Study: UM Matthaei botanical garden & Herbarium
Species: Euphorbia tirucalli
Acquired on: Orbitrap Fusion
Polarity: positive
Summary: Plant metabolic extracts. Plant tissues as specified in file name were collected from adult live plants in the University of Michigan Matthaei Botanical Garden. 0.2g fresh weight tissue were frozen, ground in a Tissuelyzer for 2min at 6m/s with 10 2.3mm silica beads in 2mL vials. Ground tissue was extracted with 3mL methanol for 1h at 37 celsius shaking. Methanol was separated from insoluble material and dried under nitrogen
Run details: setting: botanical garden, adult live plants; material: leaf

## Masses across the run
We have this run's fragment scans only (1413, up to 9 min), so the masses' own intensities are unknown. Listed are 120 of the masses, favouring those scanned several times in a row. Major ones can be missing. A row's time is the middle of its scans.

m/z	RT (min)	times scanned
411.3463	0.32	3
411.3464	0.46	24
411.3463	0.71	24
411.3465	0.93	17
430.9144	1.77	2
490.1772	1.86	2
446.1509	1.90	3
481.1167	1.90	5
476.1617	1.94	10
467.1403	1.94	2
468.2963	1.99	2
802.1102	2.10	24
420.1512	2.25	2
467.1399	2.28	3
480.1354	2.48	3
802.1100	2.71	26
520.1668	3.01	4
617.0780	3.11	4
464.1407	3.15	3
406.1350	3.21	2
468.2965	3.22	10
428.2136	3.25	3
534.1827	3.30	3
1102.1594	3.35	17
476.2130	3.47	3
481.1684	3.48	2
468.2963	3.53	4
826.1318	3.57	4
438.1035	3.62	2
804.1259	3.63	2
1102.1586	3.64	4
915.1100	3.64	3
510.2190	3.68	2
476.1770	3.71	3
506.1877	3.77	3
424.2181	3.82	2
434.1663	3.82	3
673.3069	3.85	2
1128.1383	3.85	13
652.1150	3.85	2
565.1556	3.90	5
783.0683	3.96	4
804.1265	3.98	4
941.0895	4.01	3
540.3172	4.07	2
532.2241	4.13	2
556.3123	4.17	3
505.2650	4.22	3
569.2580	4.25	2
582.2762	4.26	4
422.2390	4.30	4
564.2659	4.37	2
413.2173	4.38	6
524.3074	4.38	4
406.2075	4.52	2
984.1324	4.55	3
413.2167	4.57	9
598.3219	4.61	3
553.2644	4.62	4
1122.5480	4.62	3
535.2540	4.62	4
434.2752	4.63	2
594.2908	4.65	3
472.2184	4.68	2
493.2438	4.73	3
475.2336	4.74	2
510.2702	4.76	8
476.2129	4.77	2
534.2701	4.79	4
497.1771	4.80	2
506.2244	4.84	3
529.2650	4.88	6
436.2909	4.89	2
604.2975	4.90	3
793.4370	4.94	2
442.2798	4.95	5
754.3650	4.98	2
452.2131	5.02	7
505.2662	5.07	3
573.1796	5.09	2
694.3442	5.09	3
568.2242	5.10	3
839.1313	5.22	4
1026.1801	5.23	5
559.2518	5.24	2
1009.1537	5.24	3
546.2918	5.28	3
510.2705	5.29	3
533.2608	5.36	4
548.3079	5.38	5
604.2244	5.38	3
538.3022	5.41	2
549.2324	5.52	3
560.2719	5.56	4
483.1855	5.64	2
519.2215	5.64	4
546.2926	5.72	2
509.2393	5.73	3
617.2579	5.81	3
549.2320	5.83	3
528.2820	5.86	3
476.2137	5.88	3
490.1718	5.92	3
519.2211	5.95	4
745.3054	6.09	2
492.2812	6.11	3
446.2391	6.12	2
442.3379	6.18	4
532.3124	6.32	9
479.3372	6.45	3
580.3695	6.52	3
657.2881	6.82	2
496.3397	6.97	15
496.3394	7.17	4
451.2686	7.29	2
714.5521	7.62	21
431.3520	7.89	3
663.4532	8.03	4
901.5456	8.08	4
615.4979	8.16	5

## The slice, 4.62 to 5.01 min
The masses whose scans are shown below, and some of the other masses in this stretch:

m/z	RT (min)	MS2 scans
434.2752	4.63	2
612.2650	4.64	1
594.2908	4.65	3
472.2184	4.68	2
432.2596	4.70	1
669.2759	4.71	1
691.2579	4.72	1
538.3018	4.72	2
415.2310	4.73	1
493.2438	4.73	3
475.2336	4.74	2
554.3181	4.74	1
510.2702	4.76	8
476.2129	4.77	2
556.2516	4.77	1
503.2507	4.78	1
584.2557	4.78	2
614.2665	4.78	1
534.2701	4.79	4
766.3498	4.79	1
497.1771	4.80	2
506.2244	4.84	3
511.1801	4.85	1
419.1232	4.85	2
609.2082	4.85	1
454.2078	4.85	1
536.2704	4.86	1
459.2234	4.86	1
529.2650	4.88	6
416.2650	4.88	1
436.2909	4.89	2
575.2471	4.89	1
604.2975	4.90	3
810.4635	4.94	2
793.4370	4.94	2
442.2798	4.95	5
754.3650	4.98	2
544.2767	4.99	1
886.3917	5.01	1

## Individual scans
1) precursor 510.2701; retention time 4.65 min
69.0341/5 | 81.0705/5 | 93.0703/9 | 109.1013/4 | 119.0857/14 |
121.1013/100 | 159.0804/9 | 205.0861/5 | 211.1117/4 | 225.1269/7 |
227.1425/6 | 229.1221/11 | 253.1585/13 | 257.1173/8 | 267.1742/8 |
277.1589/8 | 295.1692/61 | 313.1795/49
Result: Likely formula C26H36O9 ([M+NH4]+, ion C26H40NO9+). Estimated probability 0.97.
Assigned peaks: 69.0341: C4H5O+; 81.0705: C6H9+; 93.0703: C7H9+; 109.1013: C8H13+; 119.0857: C9H11+; 121.1013: C9H13+; 159.0804: C11H11O+; 205.0861: C12H13O3+; 211.1117: C15H15O+; 225.1269: C16H17O+; 227.1425: C16H19O+; 229.1221: C15H17O2+; 253.1585: C18H21O+; 257.1173: C16H17O3+; 267.1742: C19H23O+; 277.1589: C20H21O+; 313.1795: C20H25O3+

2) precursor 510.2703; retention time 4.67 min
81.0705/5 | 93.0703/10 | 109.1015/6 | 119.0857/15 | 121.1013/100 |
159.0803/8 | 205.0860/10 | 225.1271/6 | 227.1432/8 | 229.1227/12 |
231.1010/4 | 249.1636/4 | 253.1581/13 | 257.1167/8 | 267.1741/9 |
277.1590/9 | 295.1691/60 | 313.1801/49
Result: Likely formula C26H36O9 ([M+NH4]+, ion C26H40NO9+). Estimated probability 0.98.
Assigned peaks: 81.0705: C6H9+; 93.0703: C7H9+; 109.1015: C8H13+; 119.0857: C9H11+; 121.1013: C9H13+; 159.0803: C11H11O+; 205.0860: C12H13O3+; 225.1271: C16H17O+; 227.1432: C16H19O+; 229.1227: C15H17O2+; 249.1636: C19H21+; 253.1581: C18H21O+; 257.1167: C16H17O3+; 267.1741: C19H23O+; 277.1590: C20H21O+; 313.1801: C20H25O3+

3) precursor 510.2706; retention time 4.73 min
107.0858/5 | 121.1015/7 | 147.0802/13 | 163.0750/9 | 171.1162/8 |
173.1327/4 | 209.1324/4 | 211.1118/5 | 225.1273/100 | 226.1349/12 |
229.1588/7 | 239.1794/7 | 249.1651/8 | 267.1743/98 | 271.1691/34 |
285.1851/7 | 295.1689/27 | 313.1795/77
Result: Likely formula C26H36O9 ([M+NH4]+, ion C26H40NO9+). Estimated probability 0.97.
Assigned peaks: 107.0858: C8H11+; 121.1015: C9H13+; 147.0802: C10H11O+; 163.0750: C10H11O2+; 209.1324: C16H17+; 211.1118: C15H15O+; 225.1273: C16H17O+; 226.1349: C16H18O+•; 229.1588: C16H21O+; 239.1794: C18H23+; 249.1651: C19H21+; 267.1743: C19H23O+; 271.1691: C18H23O2+; 285.1851: C19H25O2+; 313.1795: C20H25O3+

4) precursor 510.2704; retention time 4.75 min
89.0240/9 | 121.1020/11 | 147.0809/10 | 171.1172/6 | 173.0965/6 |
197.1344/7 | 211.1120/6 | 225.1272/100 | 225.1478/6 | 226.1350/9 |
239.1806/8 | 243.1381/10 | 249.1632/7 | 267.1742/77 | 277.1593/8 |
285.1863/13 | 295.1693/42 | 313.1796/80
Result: Likely formula C26H36O9 ([M+NH4]+, ion C26H40NO9+). Estimated probability 0.97.
Assigned peaks: 89.0240: C3H5O3+; 121.1020: C9H13+; 147.0809: C10H11O+; 171.1172: C13H15+; 173.0965: C12H13O+; 211.1120: C15H15O+; 225.1272: C16H17O+; 239.1806: C18H23+; 243.1381: C16H19O2+; 249.1632: C19H21+; 267.1742: C19H23O+; 277.1593: C20H21O+; 285.1863: C19H25O2+; 313.1796: C20H25O3+

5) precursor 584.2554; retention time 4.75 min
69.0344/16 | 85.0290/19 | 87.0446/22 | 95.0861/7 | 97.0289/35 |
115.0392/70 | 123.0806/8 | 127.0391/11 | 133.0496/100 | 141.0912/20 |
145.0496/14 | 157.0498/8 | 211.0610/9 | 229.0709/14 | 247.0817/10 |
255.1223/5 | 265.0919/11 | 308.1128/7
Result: Likely formula C24H38O15 ([M+NH4]+, ion C24H42NO15+). Estimated probability 0.98.
Assigned peaks: 69.0344: C4H5O+; 85.0290: C4H5O2+; 87.0446: C4H7O2+; 95.0861: C7H11+; 97.0289: C5H5O2+; 115.0392: C5H7O3+; 123.0806: C8H11O+; 133.0496: C5H9O4+; 141.0912: C8H13O2+; 145.0496: C6H9O4+; 157.0498: C7H9O4+; 211.0610: C10H11O5+; 229.0709: C10H13O6+; 247.0817: C10H15O7+; 255.1223: C13H19O5+; 265.0919: C10H17O8+; 308.1128: C15H18NO6+

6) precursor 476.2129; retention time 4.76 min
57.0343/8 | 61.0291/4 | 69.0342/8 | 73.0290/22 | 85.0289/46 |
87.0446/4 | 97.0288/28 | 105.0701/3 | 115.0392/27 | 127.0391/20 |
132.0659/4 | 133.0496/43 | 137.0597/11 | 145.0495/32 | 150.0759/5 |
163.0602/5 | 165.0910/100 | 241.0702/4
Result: Likely formula C21H30O11 ([M+NH4]+, ion C21H34NO11+). Estimated probability 1.00.
Assigned peaks: 57.0343: C3H5O+; 61.0291: C2H5O2+; 69.0342: C4H5O+; 73.0290: C3H5O2+; 85.0289: C4H5O2+; 97.0288: C5H5O2+; 115.0392: C5H7O3+; 133.0496: C5H9O4+; 137.0597: C8H9O2+; 145.0495: C6H9O4+; 150.0759: C5H12NO4+; 163.0602: C6H11O5+; 165.0910: C10H13O2+; 241.0702: C11H13O6+
Candidates for C21H30O11 [M+NH4]+, with the chance of each: Gein, C=CCc1ccc(OC2OC(COC3OCC(O)C(O)C3O)C(O)C(O)C2O)c(OC)c1: 44%; not listed: 56%

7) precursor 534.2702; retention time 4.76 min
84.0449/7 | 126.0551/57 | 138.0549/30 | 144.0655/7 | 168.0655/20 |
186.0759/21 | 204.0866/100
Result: Composition C28H40NO9+; not identified further. Estimated probability 0.96. Class: Organooxygen compounds.
Assigned peaks: 84.0449: C4H6NO+; 126.0551: C6H8NO2+; 138.0549: C7H8NO2+; 144.0655: C6H10NO3+; 168.0655: C8H10NO3+; 186.0759: C8H12NO4+; 204.0866: C8H14NO5+

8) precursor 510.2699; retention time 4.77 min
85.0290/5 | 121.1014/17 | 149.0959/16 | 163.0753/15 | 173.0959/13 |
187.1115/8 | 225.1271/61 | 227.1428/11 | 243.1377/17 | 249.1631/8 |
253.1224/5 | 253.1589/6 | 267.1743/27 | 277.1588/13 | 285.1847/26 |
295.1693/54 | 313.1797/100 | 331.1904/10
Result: Likely formula C26H36O9 ([M+NH4]+, ion C26H40NO9+). Estimated probability 0.85.
Assigned peaks: 85.0290: C4H5O2+; 121.1014: C9H13+; 149.0959: C10H13O+; 163.0753: C10H11O2+; 173.0959: C12H13O+; 187.1115: C13H15O+; 225.1271: C16H17O+; 227.1428: C16H19O+; 243.1377: C16H19O2+; 253.1224: C17H17O2+; 253.1589: C18H21O+; 267.1743: C19H23O+; 277.1588: C20H21O+; 285.1847: C19H25O2+; 313.1797: C20H25O3+; 331.1904: C20H27O4+

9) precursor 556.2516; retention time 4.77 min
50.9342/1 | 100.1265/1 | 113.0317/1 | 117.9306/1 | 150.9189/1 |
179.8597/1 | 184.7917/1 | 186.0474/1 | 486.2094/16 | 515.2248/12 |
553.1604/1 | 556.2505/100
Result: Composition C28H39NNaO9+; not identified further. Another ion of the same compound would help confirm this. Estimated probability 0.95.
Assigned peaks: 486.2094: C24H33NNaO8+; 515.2248: C26H36NaO9+; 556.2505: C28H39NNaO9+ (precursor)

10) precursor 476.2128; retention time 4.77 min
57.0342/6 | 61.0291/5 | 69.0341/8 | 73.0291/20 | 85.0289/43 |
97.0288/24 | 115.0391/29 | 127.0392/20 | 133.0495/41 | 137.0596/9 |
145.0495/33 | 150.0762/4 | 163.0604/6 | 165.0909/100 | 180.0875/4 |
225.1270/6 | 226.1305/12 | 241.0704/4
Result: Likely formula C21H30O11 ([M+NH4]+, ion C21H34NO11+). Estimated probability 0.98.
Assigned peaks: 57.0342: C3H5O+; 61.0291: C2H5O2+; 69.0341: C4H5O+; 73.0291: C3H5O2+; 85.0289: C4H5O2+; 97.0288: C5H5O2+; 115.0391: C5H7O3+; 133.0495: C5H9O4+; 137.0596: C8H9O2+; 145.0495: C6H9O4+; 150.0762: C5H12NO4+; 163.0604: C6H11O5+; 165.0909: C10H13O2+; 180.0875: C6H14NO5+; 225.1270: C16H17O+
Candidates for C21H30O11 [M+NH4]+, with the chance of each: Gein, C=CCc1ccc(OC2OC(COC3OCC(O)C(O)C3O)C(O)C(O)C2O)c(OC)c1: 44%; not listed: 56%

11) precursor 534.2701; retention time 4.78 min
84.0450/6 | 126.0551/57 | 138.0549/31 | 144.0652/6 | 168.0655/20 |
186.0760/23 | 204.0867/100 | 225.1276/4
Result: Composition C28H40NO9+; not identified further. Estimated probability 0.96.
Assigned peaks: 84.0450: C4H6NO+; 126.0551: C6H8NO2+; 138.0549: C7H8NO2+; 144.0652: C6H10NO3+; 168.0655: C8H10NO3+; 186.0760: C8H12NO4+; 204.0867: C8H14NO5+

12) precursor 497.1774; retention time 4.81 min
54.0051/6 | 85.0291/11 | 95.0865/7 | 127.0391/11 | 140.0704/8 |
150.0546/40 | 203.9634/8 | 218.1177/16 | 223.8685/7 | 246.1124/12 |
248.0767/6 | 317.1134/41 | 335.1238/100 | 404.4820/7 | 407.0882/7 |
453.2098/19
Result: Best ion formula, uncertain: C22H29N2O11+. Estimated probability 0.76.
Assigned peaks: 85.0291: C4H5O2+; 95.0865: C7H11+; 140.0704: C7H10NO2+; 150.0546: C8H8NO2+; 218.1177: C13H16NO2+; 246.1124: C14H16NO3+; 248.0767: C9H14NO7+; 317.1134: C16H17N2O5+; 335.1238: C16H19N2O6+

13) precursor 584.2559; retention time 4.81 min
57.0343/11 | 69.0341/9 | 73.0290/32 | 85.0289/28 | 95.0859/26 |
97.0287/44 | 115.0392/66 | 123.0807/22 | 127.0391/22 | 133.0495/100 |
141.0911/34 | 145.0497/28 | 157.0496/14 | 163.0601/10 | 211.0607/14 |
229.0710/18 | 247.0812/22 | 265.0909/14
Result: Likely formula C24H38O15 ([M+NH4]+, ion C24H42NO15+). Estimated probability 0.98.
Assigned peaks: 57.0343: C3H5O+; 69.0341: C4H5O+; 73.0290: C3H5O2+; 85.0289: C4H5O2+; 95.0859: C7H11+; 97.0287: C5H5O2+; 115.0392: C5H7O3+; 123.0807: C8H11O+; 133.0495: C5H9O4+; 141.0911: C8H13O2+; 145.0497: C6H9O4+; 157.0496: C7H9O4+; 163.0601: C6H11O5+; 211.0607: C10H11O5+; 229.0710: C10H13O6+; 247.0812: C10H15O7+

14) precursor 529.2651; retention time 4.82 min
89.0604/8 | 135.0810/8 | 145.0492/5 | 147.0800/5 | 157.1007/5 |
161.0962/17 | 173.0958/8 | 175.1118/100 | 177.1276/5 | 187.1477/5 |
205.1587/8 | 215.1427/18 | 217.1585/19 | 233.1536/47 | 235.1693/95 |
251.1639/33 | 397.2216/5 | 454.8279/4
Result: Best ion formula, uncertain: C26H41O11+. Estimated probability 0.67.
Assigned peaks: 89.0604: C4H9O2+; 135.0810: C9H11O+; 145.0492: C6H9O4+; 147.0800: C10H11O+; 157.1007: C12H13+; 161.0962: C11H13O+; 173.0958: C12H13O+; 175.1118: C12H15O+; 177.1276: C12H17O+; 187.1477: C14H19+; 205.1587: C14H21O+; 215.1427: C15H19O+; 217.1585: C15H21O+; 233.1536: C15H21O2+; 235.1693: C15H23O2+; 251.1639: C15H23O3+; 397.2216: C21H33O7+

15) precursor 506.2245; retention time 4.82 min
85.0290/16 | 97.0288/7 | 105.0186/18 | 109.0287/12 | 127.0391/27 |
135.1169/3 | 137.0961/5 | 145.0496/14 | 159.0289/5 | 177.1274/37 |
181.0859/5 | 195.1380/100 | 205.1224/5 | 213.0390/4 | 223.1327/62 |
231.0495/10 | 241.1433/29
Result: Likely formula C22H32O12 ([M+NH4]+, ion C22H36NO12+). Estimated probability 0.99.
Assigned peaks: 85.0290: C4H5O2+; 97.0288: C5H5O2+; 105.0186: C3H5O4+; 109.0287: C6H5O2+; 137.0961: C9H13O+; 145.0496: C6H9O4+; 159.0289: C6H7O5+; 177.1274: C12H17O+; 181.0859: C10H13O3+; 195.1380: C12H19O2+; 205.1224: C13H17O2+; 223.1327: C13H19O3+; 231.0495: C9H11O7+; 241.1433: C13H21O4+

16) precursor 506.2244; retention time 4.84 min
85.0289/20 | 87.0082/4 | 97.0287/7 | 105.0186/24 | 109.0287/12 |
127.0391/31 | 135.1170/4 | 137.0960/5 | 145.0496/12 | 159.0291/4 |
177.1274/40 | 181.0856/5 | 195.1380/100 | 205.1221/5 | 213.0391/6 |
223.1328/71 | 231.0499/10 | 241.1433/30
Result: Likely formula C22H32O12 ([M+NH4]+, ion C22H36NO12+). Estimated probability 0.99.
Assigned peaks: 85.0289: C4H5O2+; 87.0082: C3H3O3+; 97.0287: C5H5O2+; 105.0186: C3H5O4+; 109.0287: C6H5O2+; 137.0960: C9H13O+; 145.0496: C6H9O4+; 159.0291: C6H7O5+; 177.1274: C12H17O+; 181.0856: C10H13O3+; 195.1380: C12H19O2+; 205.1221: C13H17O2+; 213.0391: C9H9O6+; 223.1328: C13H19O3+; 231.0499: C9H11O7+; 241.1433: C13H21O4+

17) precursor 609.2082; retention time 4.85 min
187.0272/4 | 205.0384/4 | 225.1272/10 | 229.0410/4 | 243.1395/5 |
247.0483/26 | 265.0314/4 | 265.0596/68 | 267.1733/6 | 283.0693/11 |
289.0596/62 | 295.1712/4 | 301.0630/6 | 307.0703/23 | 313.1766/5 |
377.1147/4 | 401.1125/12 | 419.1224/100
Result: Best ion formula, uncertain: C29H35O14+. What was isolated is the M+2 isotope of that ion.

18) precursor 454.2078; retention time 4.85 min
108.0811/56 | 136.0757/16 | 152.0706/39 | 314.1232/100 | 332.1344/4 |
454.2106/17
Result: Candidate ion formulas, none certain: C22H32NO9+ 0.78. Under C22H32NO9+: assigned ions: 332.1344 C14H22NO8+, 314.1232 C14H20NO7+, 152.0706 C8H10NO2+.

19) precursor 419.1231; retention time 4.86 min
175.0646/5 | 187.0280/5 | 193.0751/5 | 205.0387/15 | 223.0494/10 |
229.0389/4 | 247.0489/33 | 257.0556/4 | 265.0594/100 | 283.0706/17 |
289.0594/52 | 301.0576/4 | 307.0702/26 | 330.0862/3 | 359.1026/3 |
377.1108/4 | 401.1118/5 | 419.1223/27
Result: Reads as metal adduct ion. Estimated probability 0.71.

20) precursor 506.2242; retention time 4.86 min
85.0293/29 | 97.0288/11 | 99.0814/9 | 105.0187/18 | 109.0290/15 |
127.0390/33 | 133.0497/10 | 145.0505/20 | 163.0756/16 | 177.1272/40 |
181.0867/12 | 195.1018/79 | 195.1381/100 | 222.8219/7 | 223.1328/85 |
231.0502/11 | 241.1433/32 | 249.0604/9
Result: Likely formula C22H32O12 ([M+NH4]+, ion C22H36NO12+). Estimated probability 0.96.
Assigned peaks: 85.0293: C4H5O2+; 97.0288: C5H5O2+; 99.0814: C6H11O+; 105.0187: C3H5O4+; 109.0290: C6H5O2+; 133.0497: C5H9O4+; 145.0505: C6H9O4+; 163.0756: C10H11O2+; 177.1272: C12H17O+; 181.0867: C10H13O3+; 195.1018: C11H15O3+; 195.1381: C12H19O2+; 223.1328: C13H19O3+; 231.0502: C9H11O7+; 241.1433: C13H21O4+; 249.0604: C9H13O8+

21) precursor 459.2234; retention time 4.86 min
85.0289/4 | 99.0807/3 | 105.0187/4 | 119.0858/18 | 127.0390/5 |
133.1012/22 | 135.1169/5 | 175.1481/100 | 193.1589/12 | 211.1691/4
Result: Composition C22H35O10+; not identified further. Estimated probability 0.99.
Assigned peaks: 119.0858: C9H11+; 133.1012: C10H13+; 135.1169: C10H15+; 175.1481: C13H19+; 193.1589: C13H21O+; 211.1691: C13H23O2+

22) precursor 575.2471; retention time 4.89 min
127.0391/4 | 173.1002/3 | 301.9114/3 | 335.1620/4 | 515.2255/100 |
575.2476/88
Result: Composition C28H40NaO11+; not identified further. Estimated probability 0.95.
Assigned peaks: 515.2255: C26H36NaO9+; 575.2476: C28H40NaO11+ (precursor)

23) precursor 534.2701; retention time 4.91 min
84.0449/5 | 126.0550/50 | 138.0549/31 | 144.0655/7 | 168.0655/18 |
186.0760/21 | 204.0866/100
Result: Composition C28H40NO9+; not identified further. Estimated probability 0.96. Class: Organooxygen compounds.
Assigned peaks: 84.0449: C4H6NO+; 126.0550: C6H8NO2+; 138.0549: C7H8NO2+; 144.0655: C6H10NO3+; 168.0655: C8H10NO3+; 186.0760: C8H12NO4+; 204.0866: C8H14NO5+

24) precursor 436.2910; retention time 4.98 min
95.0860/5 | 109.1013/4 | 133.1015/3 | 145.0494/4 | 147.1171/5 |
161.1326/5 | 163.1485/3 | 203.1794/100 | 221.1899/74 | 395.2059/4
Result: Likely formula C21H38O8 ([M+NH4]+, ion C21H42NO8+). Estimated probability 0.90. Class: Prenol lipids.
Assigned peaks: 95.0860: C7H11+; 145.0494: C6H9O4+; 147.1171: C11H15+; 161.1326: C12H17+; 203.1794: C15H23+; 221.1899: C15H25O+

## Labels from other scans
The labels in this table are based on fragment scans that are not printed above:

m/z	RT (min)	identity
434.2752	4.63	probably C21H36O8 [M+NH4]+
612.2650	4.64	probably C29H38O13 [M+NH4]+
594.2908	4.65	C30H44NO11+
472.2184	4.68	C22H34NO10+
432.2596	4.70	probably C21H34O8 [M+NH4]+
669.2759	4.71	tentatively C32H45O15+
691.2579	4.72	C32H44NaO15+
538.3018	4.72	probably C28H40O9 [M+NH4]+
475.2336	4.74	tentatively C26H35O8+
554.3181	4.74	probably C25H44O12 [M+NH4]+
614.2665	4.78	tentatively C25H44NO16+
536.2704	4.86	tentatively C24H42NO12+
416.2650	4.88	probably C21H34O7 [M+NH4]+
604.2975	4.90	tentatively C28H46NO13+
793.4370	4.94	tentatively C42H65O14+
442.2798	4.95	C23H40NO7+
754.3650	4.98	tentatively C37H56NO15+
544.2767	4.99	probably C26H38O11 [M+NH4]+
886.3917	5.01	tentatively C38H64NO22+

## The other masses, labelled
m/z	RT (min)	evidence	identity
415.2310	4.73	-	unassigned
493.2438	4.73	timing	probably [M+H]+ of the molecule that gives 510.2702 (C26H36O9)
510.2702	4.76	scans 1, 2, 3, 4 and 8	probably C26H36O9 [M+NH4]+
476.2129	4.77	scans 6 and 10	probably C21H30O11 [M+NH4]+
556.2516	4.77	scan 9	probably C28H39NNaO9+
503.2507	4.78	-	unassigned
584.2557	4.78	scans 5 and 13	probably C24H38O15 [M+NH4]+
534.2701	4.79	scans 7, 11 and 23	C28H40NO9+
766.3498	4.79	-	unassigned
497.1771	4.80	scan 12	tentatively C22H29N2O11+
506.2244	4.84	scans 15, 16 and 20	probably C22H32O12 [M+NH4]+
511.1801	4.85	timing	probably [M+Na]+ of the molecule that gives 506.2244 (C22H32O12)
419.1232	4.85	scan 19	probably a metal adduct ion
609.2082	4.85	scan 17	perhaps an isotope peak of C29H35O14+
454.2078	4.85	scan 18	unassigned
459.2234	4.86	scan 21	C22H35O10+
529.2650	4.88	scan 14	tentatively C26H41O11+
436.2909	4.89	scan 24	probably C21H38O8 [M+NH4]+
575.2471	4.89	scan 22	C28H40NaO11+
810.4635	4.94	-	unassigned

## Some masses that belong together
- At 4.76 min, 2 masses probably come from one molecule, C26H36O9: 510.2702 [M+NH4]+ and 493.2438 [M+H]+.
- At 4.84 min, 2 masses probably come from one molecule, C22H32O12: 506.2244 [M+NH4]+ and 511.1801 [M+Na]+.